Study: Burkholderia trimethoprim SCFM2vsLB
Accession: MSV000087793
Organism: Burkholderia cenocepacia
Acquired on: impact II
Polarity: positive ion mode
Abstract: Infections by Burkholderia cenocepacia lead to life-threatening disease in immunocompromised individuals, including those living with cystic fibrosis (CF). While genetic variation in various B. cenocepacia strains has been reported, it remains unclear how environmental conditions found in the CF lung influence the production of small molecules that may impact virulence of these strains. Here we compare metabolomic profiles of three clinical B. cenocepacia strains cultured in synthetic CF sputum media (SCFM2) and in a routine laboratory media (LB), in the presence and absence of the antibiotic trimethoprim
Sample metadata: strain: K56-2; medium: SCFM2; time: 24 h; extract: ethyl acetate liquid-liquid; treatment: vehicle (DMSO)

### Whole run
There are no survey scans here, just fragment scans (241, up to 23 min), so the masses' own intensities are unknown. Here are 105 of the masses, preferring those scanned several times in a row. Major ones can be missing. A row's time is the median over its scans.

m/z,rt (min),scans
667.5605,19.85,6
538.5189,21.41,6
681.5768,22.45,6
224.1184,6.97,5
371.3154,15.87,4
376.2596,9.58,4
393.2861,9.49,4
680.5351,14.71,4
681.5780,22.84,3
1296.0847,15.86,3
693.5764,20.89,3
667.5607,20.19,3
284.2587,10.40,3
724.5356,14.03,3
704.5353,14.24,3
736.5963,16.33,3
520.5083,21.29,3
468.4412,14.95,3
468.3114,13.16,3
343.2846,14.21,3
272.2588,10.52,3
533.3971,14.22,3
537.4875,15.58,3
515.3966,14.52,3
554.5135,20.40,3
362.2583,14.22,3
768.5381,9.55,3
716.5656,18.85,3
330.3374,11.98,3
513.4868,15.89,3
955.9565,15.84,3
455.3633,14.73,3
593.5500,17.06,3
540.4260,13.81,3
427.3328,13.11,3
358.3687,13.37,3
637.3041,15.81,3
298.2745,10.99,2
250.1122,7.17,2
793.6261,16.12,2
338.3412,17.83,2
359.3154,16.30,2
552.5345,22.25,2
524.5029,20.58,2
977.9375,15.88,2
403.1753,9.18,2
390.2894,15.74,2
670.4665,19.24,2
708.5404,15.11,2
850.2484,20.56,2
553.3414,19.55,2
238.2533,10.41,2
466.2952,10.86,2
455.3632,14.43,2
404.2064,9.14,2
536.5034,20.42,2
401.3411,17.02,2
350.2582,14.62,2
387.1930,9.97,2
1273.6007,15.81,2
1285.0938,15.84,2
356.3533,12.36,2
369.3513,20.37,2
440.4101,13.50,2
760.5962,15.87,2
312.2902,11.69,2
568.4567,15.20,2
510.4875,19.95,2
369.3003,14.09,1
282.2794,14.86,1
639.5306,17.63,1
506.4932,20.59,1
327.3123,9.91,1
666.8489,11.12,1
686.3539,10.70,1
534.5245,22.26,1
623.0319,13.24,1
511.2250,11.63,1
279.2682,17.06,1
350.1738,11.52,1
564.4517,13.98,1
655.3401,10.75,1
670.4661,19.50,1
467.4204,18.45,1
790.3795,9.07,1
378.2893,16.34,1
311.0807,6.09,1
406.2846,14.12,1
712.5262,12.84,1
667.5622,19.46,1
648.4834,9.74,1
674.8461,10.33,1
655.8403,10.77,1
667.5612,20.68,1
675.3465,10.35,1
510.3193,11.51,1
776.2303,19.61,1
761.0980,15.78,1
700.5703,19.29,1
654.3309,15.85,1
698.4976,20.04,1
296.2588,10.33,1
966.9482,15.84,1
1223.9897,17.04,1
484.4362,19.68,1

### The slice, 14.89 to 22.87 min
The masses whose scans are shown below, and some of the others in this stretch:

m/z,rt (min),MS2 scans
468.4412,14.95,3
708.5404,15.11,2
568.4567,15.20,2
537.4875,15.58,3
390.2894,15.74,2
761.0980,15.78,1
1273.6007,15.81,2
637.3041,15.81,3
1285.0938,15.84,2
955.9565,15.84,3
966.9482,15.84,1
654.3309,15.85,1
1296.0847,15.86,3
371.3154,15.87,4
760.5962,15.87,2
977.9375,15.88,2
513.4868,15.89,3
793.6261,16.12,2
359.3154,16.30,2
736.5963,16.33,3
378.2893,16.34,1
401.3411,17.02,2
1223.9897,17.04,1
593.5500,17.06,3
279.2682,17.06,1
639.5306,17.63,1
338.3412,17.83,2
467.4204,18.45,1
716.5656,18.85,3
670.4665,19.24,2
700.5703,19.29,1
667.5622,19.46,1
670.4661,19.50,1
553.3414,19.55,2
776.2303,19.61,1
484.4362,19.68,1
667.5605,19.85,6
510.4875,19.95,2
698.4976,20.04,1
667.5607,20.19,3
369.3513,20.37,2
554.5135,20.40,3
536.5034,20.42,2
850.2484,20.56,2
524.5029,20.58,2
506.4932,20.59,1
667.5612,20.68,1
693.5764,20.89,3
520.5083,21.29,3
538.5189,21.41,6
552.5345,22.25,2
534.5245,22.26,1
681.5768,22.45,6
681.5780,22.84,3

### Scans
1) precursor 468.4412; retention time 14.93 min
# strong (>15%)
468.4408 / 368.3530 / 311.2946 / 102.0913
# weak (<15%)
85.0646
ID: [M+H]+ of C29H57NO3; probably CCCCCCCCCCCCCCCCCC(=O)OCCN1C(C)(C)CC(O)CC1(C)C or a near isomer. Confidence 0.71.
Assigned peaks: m/z 85.0646 C5H9O+; m/z 102.0913 C5H12NO+; m/z 311.2946 C20H39O2+ (C9H19NO lost); m/z 368.3530 C23H46NO2+ (C6H12O lost); m/z 468.4408 precursor

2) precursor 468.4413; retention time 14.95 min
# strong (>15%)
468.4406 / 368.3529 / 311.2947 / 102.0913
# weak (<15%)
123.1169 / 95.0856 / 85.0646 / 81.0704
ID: [M+H]+ of C29H57NO3; probably CCCCCCCCCCCCCCCCCC(=O)OCCN1C(C)(C)CC(O)CC1(C)C or a near isomer. Confidence 0.71.
Assigned peaks: m/z 81.0704 C6H9+; m/z 85.0646 C5H9O+; m/z 95.0856 C7H11+; m/z 102.0913 C5H12NO+; m/z 123.1169 C9H15+; m/z 311.2947 C20H39O2+ (C9H19NO lost); m/z 368.3529 C23H46NO2+ (C6H12O lost); m/z 468.4406 precursor

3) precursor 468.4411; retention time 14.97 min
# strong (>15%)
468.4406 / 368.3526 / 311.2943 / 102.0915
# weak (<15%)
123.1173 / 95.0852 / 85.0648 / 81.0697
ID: [M+H]+ of C29H57NO3; probably CCCCCCCCCCCCCCCCCC(=O)OCCN1C(C)(C)CC(O)CC1(C)C or a near isomer. Confidence 0.71.
Assigned peaks: m/z 81.0697 C6H9+; m/z 85.0648 C5H9O+; m/z 95.0852 C7H11+; m/z 102.0915 C5H12NO+; m/z 123.1173 C9H15+; m/z 311.2943 C20H39O2+ (C9H19NO lost); m/z 368.3526 C23H46NO2+ (C6H12O lost); m/z 468.4406 precursor

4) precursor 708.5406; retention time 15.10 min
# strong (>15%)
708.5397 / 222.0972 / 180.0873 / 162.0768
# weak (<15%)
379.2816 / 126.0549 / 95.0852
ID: Tentatively Bacteriohopanetetrol carbapseudopentose ether, CC(CCC(O)C(O)C(O)COC1C(N)C(O)C(O)C1(O)CO)C1CCC2(C)C1CCC1(C)C2CCC2C3(C)CCCC(C)(C)C3CCC21C (C41H73NO8, [M+H]+). Confidence 0.64. Likely class: Prenol lipids.
Structure candidates for C41H73NO8 [M+H]+, most likely first: Bacteriohopanetetrol carbapseudopentose ether, CC(CCC(O)C(O)C(O)COC1C(N)C(O)C(O)C1(O)CO)C1CCC2(C)C1CCC1(C)C2CCC2C3(C)CCCC(C)(C)C3CCC21C: 0.64; Bacteriohopanetetrol glucosamine, CC(CCC(O)C(O)C(O)COC1OC(CO)C(O)C(O)C1N)C1CCC2(C)C1CCC1(C)C2CCC2C3(C)CCCC(C)(C)C3CCC21C: 0.04; something else: 0.32
Assigned peaks: m/z 95.0852 C7H11+; m/z 126.0549 C6H8NO2+; m/z 162.0768 C6H12NO4+; m/z 180.0873 C6H14NO5+; m/z 222.0972 C8H16NO6+; m/z 379.2816 C23H39O4+; m/z 708.5397 precursor

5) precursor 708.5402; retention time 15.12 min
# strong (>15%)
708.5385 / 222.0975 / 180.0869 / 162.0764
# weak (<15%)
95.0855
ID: [M+H]+ of C41H73NO8; probably Bacteriohopanetetrol carbapseudopentose ether, CC(CCC(O)C(O)C(O)COC1C(N)C(O)C(O)C1(O)CO)C1CCC2(C)C1CCC1(C)C2CCC2C3(C)CCCC(C)(C)C3CCC21C or a near isomer. Confidence 0.85. Likely class: Prenol lipids.
Structure candidates for C41H73NO8 [M+H]+, most likely first: Bacteriohopanetetrol carbapseudopentose ether, CC(CCC(O)C(O)C(O)COC1C(N)C(O)C(O)C1(O)CO)C1CCC2(C)C1CCC1(C)C2CCC2C3(C)CCCC(C)(C)C3CCC21C: 0.22; something else: 0.78
Assigned peaks: m/z 95.0855 C7H11+; m/z 162.0764 C6H12NO4+; m/z 180.0869 C6H14NO5+; m/z 222.0975 C8H16NO6+; m/z 708.5385 precursor

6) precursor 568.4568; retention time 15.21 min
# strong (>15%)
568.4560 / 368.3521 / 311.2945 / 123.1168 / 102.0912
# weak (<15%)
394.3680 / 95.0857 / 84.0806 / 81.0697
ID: Ion C33H62NO6+, likely [M+H]+ of C33H61NO6; structure open. Confidence 0.97. Likely class: Fatty Acyls.
Structure candidates for C33H61NO6 [M+H]+, most likely first: CCCCCCCCCCCCCCCCCC(=O)OCCN1C(C)(C)CC(OC(=O)CCC(=O)O)CC1(C)C (in silico): 0.22; something else: 0.78
Assigned peaks: m/z 81.0697 C6H9+; m/z 84.0806 C5H10N+; m/z 95.0857 C7H11+; m/z 102.0912 C5H12NO+; m/z 123.1168 C9H15+; m/z 311.2945 C20H39O2+; m/z 368.3521 C23H46NO2+; m/z 394.3680 C25H48NO2+ (C8H14O4 lost); m/z 568.4560 precursor

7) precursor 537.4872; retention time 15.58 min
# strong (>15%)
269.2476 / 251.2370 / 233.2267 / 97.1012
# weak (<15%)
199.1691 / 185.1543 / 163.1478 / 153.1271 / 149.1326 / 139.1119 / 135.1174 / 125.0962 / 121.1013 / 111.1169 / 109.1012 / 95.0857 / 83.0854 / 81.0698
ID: Ion formula C34H65O4+; adduct and structure open. Confidence 1.00. Likely class: Fatty Acyls.
Assigned peaks: m/z 81.0698 C6H9+; m/z 83.0854 C6H11+; m/z 95.0857 C7H11+; m/z 97.1012 C7H13+; m/z 109.1012 C8H13+; m/z 111.1169 C8H15+; m/z 121.1013 C9H13+; m/z 125.0962 C8H13O+; m/z 135.1174 C10H15+; m/z 139.1119 C9H15O+; m/z 149.1326 C11H17+; m/z 153.1271 C10H17O+; m/z 163.1478 C12H19+; m/z 185.1543 C11H21O2+; m/z 199.1691 C12H23O2+; m/z 233.2267 C17H29+; m/z 251.2370 C17H31O+; m/z 269.2476 C17H33O2+

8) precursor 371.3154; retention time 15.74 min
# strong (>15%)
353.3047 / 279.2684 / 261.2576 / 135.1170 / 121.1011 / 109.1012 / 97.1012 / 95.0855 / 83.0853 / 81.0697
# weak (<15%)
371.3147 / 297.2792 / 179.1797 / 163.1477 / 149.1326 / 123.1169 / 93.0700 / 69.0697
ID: A weak lead: MG 19:1, C22H42O4, [M+H]+. Confidence 0.62.
Assigned peaks: m/z 69.0697 C5H9+; m/z 81.0697 C6H9+; m/z 83.0853 C6H11+; m/z 93.0700 C7H9+; m/z 95.0855 C7H11+; m/z 97.1012 C7H13+; m/z 109.1012 C8H13+; m/z 121.1011 C9H13+; m/z 123.1169 C9H15+; m/z 135.1170 C10H15+; m/z 149.1326 C11H17+; m/z 163.1477 C12H19+; m/z 179.1797 C13H23+ (C9H20O4 lost); m/z 261.2576 C19H33+; m/z 279.2684 C19H35O+ (C3H8O3 lost); m/z 297.2792 C19H37O2+ (C3H6O2 lost); m/z 353.3047 C22H41O3+ (H2O lost); m/z 371.3147 precursor

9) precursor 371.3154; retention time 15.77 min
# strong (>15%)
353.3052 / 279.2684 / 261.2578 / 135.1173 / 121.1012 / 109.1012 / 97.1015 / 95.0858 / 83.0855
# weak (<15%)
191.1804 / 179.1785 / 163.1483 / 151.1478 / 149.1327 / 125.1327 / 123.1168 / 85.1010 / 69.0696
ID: A weak lead: MG 19:1, C22H42O4, [M+H]+. Confidence 0.62.
Assigned peaks: m/z 69.0696 C5H9+; m/z 83.0855 C6H11+; m/z 95.0858 C7H11+; m/z 97.1015 C7H13+; m/z 109.1012 C8H13+; m/z 121.1012 C9H13+; m/z 123.1168 C9H15+; m/z 135.1173 C10H15+; m/z 149.1327 C11H17+; m/z 163.1483 C12H19+; m/z 261.2578 C19H33+; m/z 279.2684 C19H35O+ (C3H8O3 lost); m/z 353.3052 C22H41O3+ (H2O lost)

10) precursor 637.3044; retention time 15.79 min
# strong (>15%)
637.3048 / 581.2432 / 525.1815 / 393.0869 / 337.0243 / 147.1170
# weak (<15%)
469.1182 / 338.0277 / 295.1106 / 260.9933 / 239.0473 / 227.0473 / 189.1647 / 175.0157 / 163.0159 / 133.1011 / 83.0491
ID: Tentative composition C33H51O8P2+. This scan alone may not settle the call. Confidence 0.75.
Assigned peaks: m/z 83.0491 C5H7O+; m/z 147.1170 C11H15+; m/z 163.0159 C5H8O4P+; m/z 189.1647 C14H21+; m/z 393.0869 C15H23O8P2+; m/z 469.1182 C21H27O8P2+ (C12H24 lost); m/z 525.1815 C25H35O8P2+ (C8H16 lost); m/z 581.2432 C29H43O8P2+ (C4H8 lost); m/z 637.3048 precursor

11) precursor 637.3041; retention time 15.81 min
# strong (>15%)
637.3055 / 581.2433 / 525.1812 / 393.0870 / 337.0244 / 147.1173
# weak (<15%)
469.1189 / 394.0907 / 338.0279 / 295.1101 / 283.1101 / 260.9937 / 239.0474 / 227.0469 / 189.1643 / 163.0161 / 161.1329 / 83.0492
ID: Tentative composition C33H51O8P2+. Confidence 0.63. Likely class: Organic phosphoric acids and derivatives.
Assigned peaks: m/z 83.0492 C5H7O+; m/z 147.1173 C11H15+; m/z 393.0870 C15H23O8P2+; m/z 469.1189 C21H27O8P2+ (C12H24 lost); m/z 525.1812 C25H35O8P2+ (C8H16 lost); m/z 581.2433 C29H43O8P2+ (C4H8 lost); m/z 637.3055 precursor

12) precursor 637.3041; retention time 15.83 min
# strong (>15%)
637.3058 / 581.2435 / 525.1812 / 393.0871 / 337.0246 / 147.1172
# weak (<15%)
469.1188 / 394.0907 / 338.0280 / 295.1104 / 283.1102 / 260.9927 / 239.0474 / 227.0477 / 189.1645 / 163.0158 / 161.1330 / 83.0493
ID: Tentative composition C33H51O8P2+. Confidence 0.63. Likely class: Organic phosphoric acids and derivatives.
Assigned peaks: m/z 83.0493 C5H7O+; m/z 147.1172 C11H15+; m/z 163.0158 C5H8O4P+; m/z 393.0871 C15H23O8P2+; m/z 469.1188 C21H27O8P2+ (C12H24 lost); m/z 525.1812 C25H35O8P2+ (C8H16 lost); m/z 581.2435 C29H43O8P2+ (C4H8 lost); m/z 637.3058 precursor

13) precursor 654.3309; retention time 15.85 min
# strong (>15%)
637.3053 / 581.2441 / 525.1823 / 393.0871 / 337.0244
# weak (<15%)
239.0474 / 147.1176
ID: Tentatively CC(C)(C)c1ccc(OP2(=O)OCC3(CO2)COP(=O)(Oc2ccc(C(C)(C)C)cc2C(C)(C)C)OC3)c(C(C)(C)C)c1 (C33H50O8P2, [M+NH4]+). Confidence 0.62.
Structure candidates for C33H50O8P2 [M+NH4]+, most likely first: CC(C)(C)c1ccc(OP2(=O)OCC3(CO2)COP(=O)(Oc2ccc(C(C)(C)C)cc2C(C)(C)C)OC3)c(C(C)(C)C)c1: 0.62; something else: 0.38
Assigned peaks: m/z 147.1176 C11H15+; m/z 393.0871 C15H23O8P2+; m/z 525.1823 C25H35O8P2+ (C8H19N lost); m/z 581.2441 C29H43O8P2+ (C4H11N lost); m/z 637.3053 C33H51O8P2+ (NH3 lost)

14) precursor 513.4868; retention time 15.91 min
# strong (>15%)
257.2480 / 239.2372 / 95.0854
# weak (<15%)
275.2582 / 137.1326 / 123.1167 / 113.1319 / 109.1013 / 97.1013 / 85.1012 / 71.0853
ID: Ion formula C32H65O4+; adduct and structure open. Confidence 1.00. Likely class: Fatty Acyls.
Assigned peaks: m/z 71.0853 C5H11+; m/z 85.1012 C6H13+; m/z 95.0854 C7H11+; m/z 97.1013 C7H13+; m/z 109.1013 C8H13+; m/z 123.1167 C9H15+; m/z 137.1326 C10H17+; m/z 239.2372 C16H31O+; m/z 257.2480 C16H33O2+; m/z 275.2582 C16H35O3+

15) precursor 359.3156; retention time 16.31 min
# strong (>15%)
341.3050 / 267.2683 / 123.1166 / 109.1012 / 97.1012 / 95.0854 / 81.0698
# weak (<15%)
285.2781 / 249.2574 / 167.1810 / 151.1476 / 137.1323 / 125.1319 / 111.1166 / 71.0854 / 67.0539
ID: C21H42O4, [M+H]+: MG 18:0 or an isomer (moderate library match). Branching and the place of the chain on the backbone are not determined. (monoacylglycerol).
Assigned peaks: m/z 67.0539 C5H7+; m/z 71.0854 C5H11+; m/z 81.0698 C6H9+; m/z 95.0854 C7H11+; m/z 97.1012 C7H13+; m/z 109.1012 C8H13+; m/z 111.1166 C8H15+; m/z 123.1166 C9H15+; m/z 125.1319 C9H17+; m/z 137.1323 C10H17+; m/z 151.1476 C11H19+; m/z 249.2574 C18H33+; m/z 267.2683 C18H35O+ (C3H8O3 lost); m/z 285.2781 C18H37O2+ (C3H6O2 lost); m/z 341.3050 C21H41O3+ (H2O lost)

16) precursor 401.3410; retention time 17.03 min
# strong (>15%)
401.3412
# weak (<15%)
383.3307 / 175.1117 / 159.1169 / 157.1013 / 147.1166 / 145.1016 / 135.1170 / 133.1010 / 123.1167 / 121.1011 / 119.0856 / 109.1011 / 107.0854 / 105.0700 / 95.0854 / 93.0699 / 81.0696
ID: [M+H]+ of 7-Oxocholesterol (C27H44O2); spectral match. CC(C)CCCC(C)C1CCC2C3C(=O)C=C4CC(O)CCC4(C)C3CCC12C Alternative with the same formula: Calcidiol (C=C1CCC(O)CC1=CC=C1CCCC2(C)C1CCC2C(C)CCCC(C)(C)O). Belongs to Lipids and lipid-like molecules > Steroids and steroid derivatives.
Assigned peaks: m/z 81.0696 C6H9+; m/z 93.0699 C7H9+; m/z 95.0854 C7H11+; m/z 105.0700 C8H9+; m/z 107.0854 C8H11+; m/z 109.1011 C8H13+; m/z 119.0856 C9H11+; m/z 121.1011 C9H13+; m/z 123.1167 C9H15+; m/z 133.1010 C10H13+; m/z 135.1170 C10H15+; m/z 145.1016 C11H13+; m/z 147.1166 C11H15+; m/z 157.1013 C12H13+; m/z 159.1169 C12H15+; m/z 175.1117 C12H15O+; m/z 383.3307 C27H43O+ (H2O lost); m/z 401.3412 precursor

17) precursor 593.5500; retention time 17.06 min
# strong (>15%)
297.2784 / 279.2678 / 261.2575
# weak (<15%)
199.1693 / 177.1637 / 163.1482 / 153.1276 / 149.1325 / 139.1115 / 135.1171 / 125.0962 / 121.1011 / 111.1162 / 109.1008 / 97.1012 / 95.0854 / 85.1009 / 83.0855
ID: Ion formula C38H73O4+; adduct and structure open. Confidence 0.98.
Assigned peaks: m/z 83.0855 C6H11+; m/z 85.1009 C6H13+; m/z 95.0854 C7H11+; m/z 97.1012 C7H13+; m/z 109.1008 C8H13+; m/z 111.1162 C8H15+; m/z 121.1011 C9H13+; m/z 125.0962 C8H13O+; m/z 135.1171 C10H15+; m/z 139.1115 C9H15O+; m/z 149.1325 C11H17+; m/z 153.1276 C10H17O+; m/z 163.1482 C12H19+; m/z 177.1637 C13H21+; m/z 199.1693 C12H23O2+; m/z 261.2575 C19H33+; m/z 279.2678 C19H35O+; m/z 297.2784 C19H37O2+

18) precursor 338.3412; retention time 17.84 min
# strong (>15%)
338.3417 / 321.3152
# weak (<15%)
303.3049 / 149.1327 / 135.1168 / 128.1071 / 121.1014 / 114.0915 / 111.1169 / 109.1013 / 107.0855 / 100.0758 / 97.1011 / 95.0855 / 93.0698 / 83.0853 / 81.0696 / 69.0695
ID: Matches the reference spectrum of FA 22:1 amide: C22H43NO, ion [M+H]+. (fatty acid amide).
Assigned peaks: m/z 81.0696 C6H9+; m/z 83.0853 C6H11+; m/z 93.0698 C7H9+; m/z 95.0855 C7H11+; m/z 97.1011 C7H13+; m/z 100.0758 C5H10NO+; m/z 107.0855 C8H11+; m/z 109.1013 C8H13+; m/z 111.1169 C8H15+; m/z 114.0915 C6H12NO+; m/z 121.1014 C9H13+; m/z 128.1071 C7H14NO+; m/z 135.1168 C10H15+; m/z 149.1327 C11H17+; m/z 303.3049 C22H39+ (H2O + NH3 lost); m/z 321.3152 C22H41O+ (NH3 lost); m/z 338.3417 precursor

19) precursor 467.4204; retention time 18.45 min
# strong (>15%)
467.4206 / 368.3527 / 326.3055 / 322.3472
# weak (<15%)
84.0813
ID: Tentative composition C28H55N2O3+. Confidence 0.62. Likely class: Carboxylic acids and derivatives.
Assigned peaks: m/z 84.0813 C5H10N+; m/z 322.3472 C22H44N+ (C6H11NO3 lost); m/z 326.3055 C20H40NO2+ (C8H15NO lost); m/z 368.3527 C23H46NO2+ (C5H9NO lost); m/z 467.4206 precursor

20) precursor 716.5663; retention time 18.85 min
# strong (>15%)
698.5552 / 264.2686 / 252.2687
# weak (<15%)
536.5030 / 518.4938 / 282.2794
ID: HexCer 34:1;O3, C40H77NO9, [M+H]+ (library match).
Assigned peaks: m/z 252.2687 C17H34N+; m/z 264.2686 C18H34N+; m/z 282.2794 C18H36NO+; m/z 536.5030 C34H66NO3+ (C6H12O6 lost)

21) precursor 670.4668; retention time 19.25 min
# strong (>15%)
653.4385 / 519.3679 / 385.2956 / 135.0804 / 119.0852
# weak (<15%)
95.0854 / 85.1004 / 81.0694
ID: Tentative composition C40H64NO7+. Confidence 0.70.
Structure candidates for C40H60O7 [M+NH4]+, most likely first: CCCCCCCCCCCCCCCC(=O)OCC(O)C1OC(c2ccc(C)c(C)c2)OC2COC(c3ccc(C)c(C)c3)OC21 (in silico): 0.11; CCCCCCCCCCCCCCCC(=O)OC(CO)C1OC(c2ccc(C)c(C)c2)OC2COC(c3ccc(C)c(C)c3)OC21 (in silico): 0.03; something else: 0.86
Assigned peaks: m/z 81.0694 C6H9+; m/z 85.1004 C6H13+; m/z 95.0854 C7H11+; m/z 119.0852 C9H11+; m/z 135.0804 C9H11O+; m/z 385.2956 C22H41O5+; m/z 519.3679 C31H51O6+ (C9H13NO lost); m/z 653.4385 C40H61O7+ (NH3 lost)

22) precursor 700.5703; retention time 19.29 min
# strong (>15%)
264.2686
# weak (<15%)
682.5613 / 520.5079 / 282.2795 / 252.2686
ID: Fragments are those of a hexosylceramide. Mass fits HexCer 18:1;O2/16:0, C40H77NO8, as [M+H]+.
Assigned peaks: m/z 252.2686 C17H34N+; m/z 264.2686 C18H34N+; m/z 282.2795 C18H36NO+; m/z 520.5079 C34H66NO2+ (C6H12O6 lost); m/z 682.5613 C40H76NO7+ (H2O lost)

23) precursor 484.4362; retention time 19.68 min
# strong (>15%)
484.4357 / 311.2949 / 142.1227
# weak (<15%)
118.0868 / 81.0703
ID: Tentative composition C29H58NO4+. Confidence 0.73. Likely class: Fatty Acyls.
Assigned peaks: m/z 118.0868 C5H12NO2+; m/z 142.1227 C8H16NO+; m/z 311.2949 C20H39O2+ (C9H19NO2 lost); m/z 484.4357 precursor

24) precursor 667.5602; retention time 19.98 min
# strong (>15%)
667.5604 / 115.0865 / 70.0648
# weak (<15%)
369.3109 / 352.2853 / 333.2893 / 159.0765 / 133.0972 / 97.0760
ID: Ion C39H75N2O6+, likely [M+H]+ of C39H74N2O6; structure open. Confidence 0.81. Likely class: Carboxylic acids and derivatives. This scan alone may not settle the call.
Assigned peaks: m/z 70.0648 C4H8N+; m/z 115.0865 C5H11N2O+; m/z 133.0972 C5H13N2O2+; m/z 159.0765 C6H11N2O3+; m/z 352.2853 C21H38NO3+; m/z 369.3109 C21H41N2O3+; m/z 667.5604 precursor

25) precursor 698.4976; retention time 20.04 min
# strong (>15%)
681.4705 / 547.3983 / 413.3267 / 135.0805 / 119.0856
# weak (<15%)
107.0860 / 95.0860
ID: Tentative composition C42H68NO7+. Confidence 0.64.
Structure candidates for C42H64O7 [M+NH4]+, most likely first: CCCCCCCCCCCCCCCCCC(=O)OCC(O)C1OC(c2ccc(C)c(C)c2)OC2COC(c3ccc(C)c(C)c3)OC21: 0.33; something else: 0.67
Assigned peaks: m/z 95.0860 C7H11+; m/z 107.0860 C8H11+; m/z 119.0856 C9H11+; m/z 135.0805 C9H11O+; m/z 413.3267 C24H45O5+; m/z 547.3983 C33H55O6+ (C9H13NO lost); m/z 681.4705 C42H65O7+ (NH3 lost)

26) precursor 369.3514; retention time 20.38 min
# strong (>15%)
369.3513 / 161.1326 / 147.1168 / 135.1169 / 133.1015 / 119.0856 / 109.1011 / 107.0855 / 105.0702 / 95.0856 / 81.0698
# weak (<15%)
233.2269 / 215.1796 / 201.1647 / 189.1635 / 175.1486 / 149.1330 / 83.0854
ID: Ion formula C27H45+; adduct and structure open. Confidence 1.00. Likely class: Steroids and steroid derivatives.
Assigned peaks: m/z 81.0698 C6H9+; m/z 83.0854 C6H11+; m/z 95.0856 C7H11+; m/z 105.0702 C8H9+; m/z 107.0855 C8H11+; m/z 109.1011 C8H13+; m/z 119.0856 C9H11+; m/z 133.1015 C10H13+; m/z 135.1169 C10H15+; m/z 147.1168 C11H15+; m/z 149.1330 C11H17+; m/z 161.1326 C12H17+; m/z 175.1486 C13H19+ (C14H26 lost); m/z 189.1635 C14H21+ (C13H24 lost); m/z 201.1647 C15H21+ (C12H24 lost); m/z 215.1796 C16H23+ (C11H22 lost); m/z 233.2269 C17H29+ (C10H16 lost); m/z 369.3513 precursor

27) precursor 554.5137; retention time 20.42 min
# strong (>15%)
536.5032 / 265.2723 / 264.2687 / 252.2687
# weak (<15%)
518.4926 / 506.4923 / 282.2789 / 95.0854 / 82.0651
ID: Ion C34H68NO4+, likely [M+H]+ of C34H67NO4; structure open. Confidence 0.99.
Assigned peaks: m/z 252.2687 C17H34N+; m/z 264.2687 C18H34N+; m/z 282.2789 C18H36NO+; m/z 518.4926 C34H64NO2+ (2 H2O lost); m/z 536.5032 C34H66NO3+ (H2O lost)

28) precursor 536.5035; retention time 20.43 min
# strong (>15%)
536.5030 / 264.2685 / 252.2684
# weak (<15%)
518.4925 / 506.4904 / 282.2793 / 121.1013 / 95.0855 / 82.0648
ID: Appears at about the same time as scan 27, and the two masses fit one molecule, C34H67NO4, as [M+H]+ there and [M+H-H2O]+ here. From this scan alone: Level 3: Cer 18:1;O2/16:1 | C34H65NO3 | [M+H]+. Double-bond positions are not determined.
Assigned peaks: m/z 252.2684 C17H34N+; m/z 264.2685 C18H34N+; m/z 282.2793 C18H36NO+; m/z 518.4925 C34H64NO2+ (H2O lost); m/z 536.5030 precursor

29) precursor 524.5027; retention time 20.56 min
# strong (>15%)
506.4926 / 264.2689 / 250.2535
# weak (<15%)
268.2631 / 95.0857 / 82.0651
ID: Ion C33H66NO3+, likely [M+H]+ of C33H65NO3; structure open. Confidence 0.95. Likely class: Sphingolipids.
Assigned peaks: m/z 82.0651 C5H8N+; m/z 250.2535 C17H32N+; m/z 264.2689 C18H34N+; m/z 268.2631 C17H34NO+; m/z 506.4926 C33H64NO2+ (H2O lost)

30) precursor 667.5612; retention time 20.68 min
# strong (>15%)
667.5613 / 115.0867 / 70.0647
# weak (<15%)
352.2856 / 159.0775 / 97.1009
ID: Tentative composition C39H75N2O6+. Confidence 0.67. Likely class: Carboxylic acids and derivatives.
Assigned peaks: m/z 70.0647 C4H8N+; m/z 115.0867 C5H11N2O+; m/z 159.0775 C6H11N2O3+; m/z 352.2856 C21H38NO3+; m/z 667.5613 precursor

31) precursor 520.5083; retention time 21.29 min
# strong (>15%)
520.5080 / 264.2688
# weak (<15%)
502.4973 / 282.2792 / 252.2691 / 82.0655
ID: Ion formula C34H66NO2+; adduct and structure open. Confidence 1.00. Likely class: Sphingolipids.
Assigned peaks: m/z 252.2691 C17H34N+; m/z 264.2688 C18H34N+; m/z 282.2792 C18H36NO+; m/z 520.5080 precursor

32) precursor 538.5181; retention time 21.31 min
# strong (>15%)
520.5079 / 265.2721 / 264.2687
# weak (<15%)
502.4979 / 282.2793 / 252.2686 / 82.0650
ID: ceramide; Cer 18:1;O2/16:0; C34H67NO3; [M+H]+.
Assigned peaks: m/z 252.2686 C17H34N+; m/z 264.2687 C18H34N+; m/z 282.2793 C18H36NO+; m/z 520.5079 C34H66NO2+ (H2O lost)

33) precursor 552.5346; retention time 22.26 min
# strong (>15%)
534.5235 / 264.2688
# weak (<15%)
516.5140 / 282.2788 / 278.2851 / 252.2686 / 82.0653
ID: Lipid: Cer 18:1;O2/17:0 (C35H69NO3, [M+H]+). Double-bond positions are not determined.
Assigned peaks: m/z 252.2686 C17H34N+; m/z 264.2688 C18H34N+; m/z 278.2851 C19H36N+; m/z 282.2788 C18H36NO+; m/z 534.5235 C35H68NO2+ (H2O lost)

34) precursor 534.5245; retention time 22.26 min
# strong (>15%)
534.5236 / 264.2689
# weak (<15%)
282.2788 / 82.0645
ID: Elutes with scan 33, and the two masses fit one molecule, C35H69NO3, as [M+H]+ there and [M+H-H2O]+ here. A weak lead: Cer 35:1;O2, C35H69NO3, [M+H-H2O]+. Confidence 0.59.
Assigned peaks: m/z 264.2689 C18H34N+; m/z 282.2788 C18H36NO+; m/z 534.5236 precursor

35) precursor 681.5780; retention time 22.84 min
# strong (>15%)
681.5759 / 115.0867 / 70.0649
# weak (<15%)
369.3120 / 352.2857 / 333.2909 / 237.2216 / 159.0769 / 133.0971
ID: Tentatively CCCCCCCCCCCCCC(CC(=O)NC(CCCN)C(=O)O)OC(=O)CC(O)CCCCCCCC1CC1CCCCCC or a related isomer (C40H76N2O6, [M+H]+). Confidence 0.52. Likely class: Carboxylic acids and derivatives.
Assigned peaks: m/z 70.0649 C4H8N+; m/z 115.0867 C5H11N2O+; m/z 133.0971 C5H13N2O2+; m/z 159.0769 C6H11N2O3+; m/z 333.2909 C21H37N2O+; m/z 352.2857 C21H38NO3+; m/z 681.5759 precursor

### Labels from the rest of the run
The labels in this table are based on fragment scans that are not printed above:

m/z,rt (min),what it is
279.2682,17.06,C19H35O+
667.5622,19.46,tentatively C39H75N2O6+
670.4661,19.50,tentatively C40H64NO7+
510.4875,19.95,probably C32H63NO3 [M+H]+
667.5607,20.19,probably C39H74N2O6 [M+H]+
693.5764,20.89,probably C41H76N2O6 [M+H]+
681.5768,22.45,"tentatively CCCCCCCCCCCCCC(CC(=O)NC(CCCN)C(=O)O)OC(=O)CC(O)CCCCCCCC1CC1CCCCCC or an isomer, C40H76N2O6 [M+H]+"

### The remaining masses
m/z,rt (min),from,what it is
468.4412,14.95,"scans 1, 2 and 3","likely CCCCCCCCCCCCCCCCCC(=O)OCCN1C(C)(C)CC(O)CC1(C)C or an isomer, C29H57NO3 [M+H]+, usually a lab contaminant"
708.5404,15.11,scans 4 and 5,"likely Bacteriohopanetetrol carbapseudopentose ether or an isomer, C41H73NO8 [M+H]+"
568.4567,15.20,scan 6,probably C33H61NO6 [M+H]+
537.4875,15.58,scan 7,C34H65O4+
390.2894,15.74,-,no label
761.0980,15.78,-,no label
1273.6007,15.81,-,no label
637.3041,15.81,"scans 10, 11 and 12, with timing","probably [M+H]+ of the molecule that gives 654.3309 (C33H50O8P2), usually a lab contaminant"
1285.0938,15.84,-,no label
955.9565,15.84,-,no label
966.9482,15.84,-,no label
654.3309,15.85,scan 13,"tentatively CC(C)(C)c1ccc(OP2(=O)OCC3(CO2)COP(=O)(Oc2ccc(C(C)(C)C)cc2C(C)(C)C)OC3)c(C(C)(C)C)c1, C33H50O8P2 [M+NH4]+, usually a lab contaminant"
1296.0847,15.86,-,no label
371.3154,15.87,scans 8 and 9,"tentatively MG 19:1, C22H42O4 [M+H]+"
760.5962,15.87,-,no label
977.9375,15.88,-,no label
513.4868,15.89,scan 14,C32H65O4+
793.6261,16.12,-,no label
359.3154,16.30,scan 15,"tentatively MG 18:0 or an isomer, C21H42O4 [M+H]+"
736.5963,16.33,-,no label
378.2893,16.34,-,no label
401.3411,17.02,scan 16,"putatively 7-Oxocholesterol or an isomer, C27H44O2 [M+H]+"
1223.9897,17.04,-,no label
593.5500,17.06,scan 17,C38H73O4+
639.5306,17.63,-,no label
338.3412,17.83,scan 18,"putatively FA 22:1 amide, C22H43NO [M+H]+, usually a lab contaminant"
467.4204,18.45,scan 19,tentatively C28H55N2O3+
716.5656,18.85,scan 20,"putatively HexCer 34:1;O3, C40H77NO9 [M+H]+"
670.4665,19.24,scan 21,tentatively C40H64NO7+
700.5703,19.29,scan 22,"HexCer 18:1;O2/16:0, C40H77NO8 [M+H]+"
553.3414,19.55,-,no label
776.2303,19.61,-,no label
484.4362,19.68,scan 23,tentatively C29H58NO4+
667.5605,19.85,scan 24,probably C39H74N2O6 [M+H]+
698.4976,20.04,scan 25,tentatively C42H68NO7+
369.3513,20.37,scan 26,C27H45+
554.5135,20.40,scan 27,probably C34H67NO4 [M+H]+
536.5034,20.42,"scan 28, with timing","Cer 18:1;O2/16:1, C34H65NO3 [M+H]+, though it may just be [M+H-H2O]+ of the molecule that gives 554.5135 (C34H67NO4)"
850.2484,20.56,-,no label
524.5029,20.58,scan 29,probably C33H65NO3 [M+H]+
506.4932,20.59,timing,probably [M+H-H2O]+ of the molecule that gives 524.5029 (C33H65NO3)
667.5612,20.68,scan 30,tentatively C39H75N2O6+
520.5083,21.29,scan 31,C34H66NO2+
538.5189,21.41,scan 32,"Cer 18:1;O2/16:0, C34H67NO3 [M+H]+"
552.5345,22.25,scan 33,"Cer 18:1;O2/17:0, C35H69NO3 [M+H]+"
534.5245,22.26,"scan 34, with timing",probably [M+H-H2O]+ of the molecule that gives 552.5345 (Cer 18:1;O2/17:0)
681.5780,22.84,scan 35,"tentatively CCCCCCCCCCCCCC(CC(=O)NC(CCCN)C(=O)O)OC(=O)CC(O)CCCCCCCC1CC1CCCCCC or an isomer, C40H76N2O6 [M+H]+"

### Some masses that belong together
- At 15.85 min, 2 masses probably come from one molecule, tentatively CC(C)(C)c1ccc(OP2(=O)OCC3(CO2)COP(=O)(Oc2ccc(C(C)(C)C)cc2C(C)(C)C)OC3)c(C(C)(C)C)c1 (C33H50O8P2), usually a lab contaminant: 654.3309 [M+NH4]+ and 637.3041 [M+H]+.
- At 20.58 min, 2 masses probably come from one molecule, C33H65NO3: 524.5029 [M+H]+ and 506.4932 [M+H-H2O]+.
- At 22.25 min, 2 masses probably come from one molecule, Cer 18:1;O2/17:0 (C35H69NO3): 552.5345 [M+H]+ and 534.5245 [M+H-H2O]+.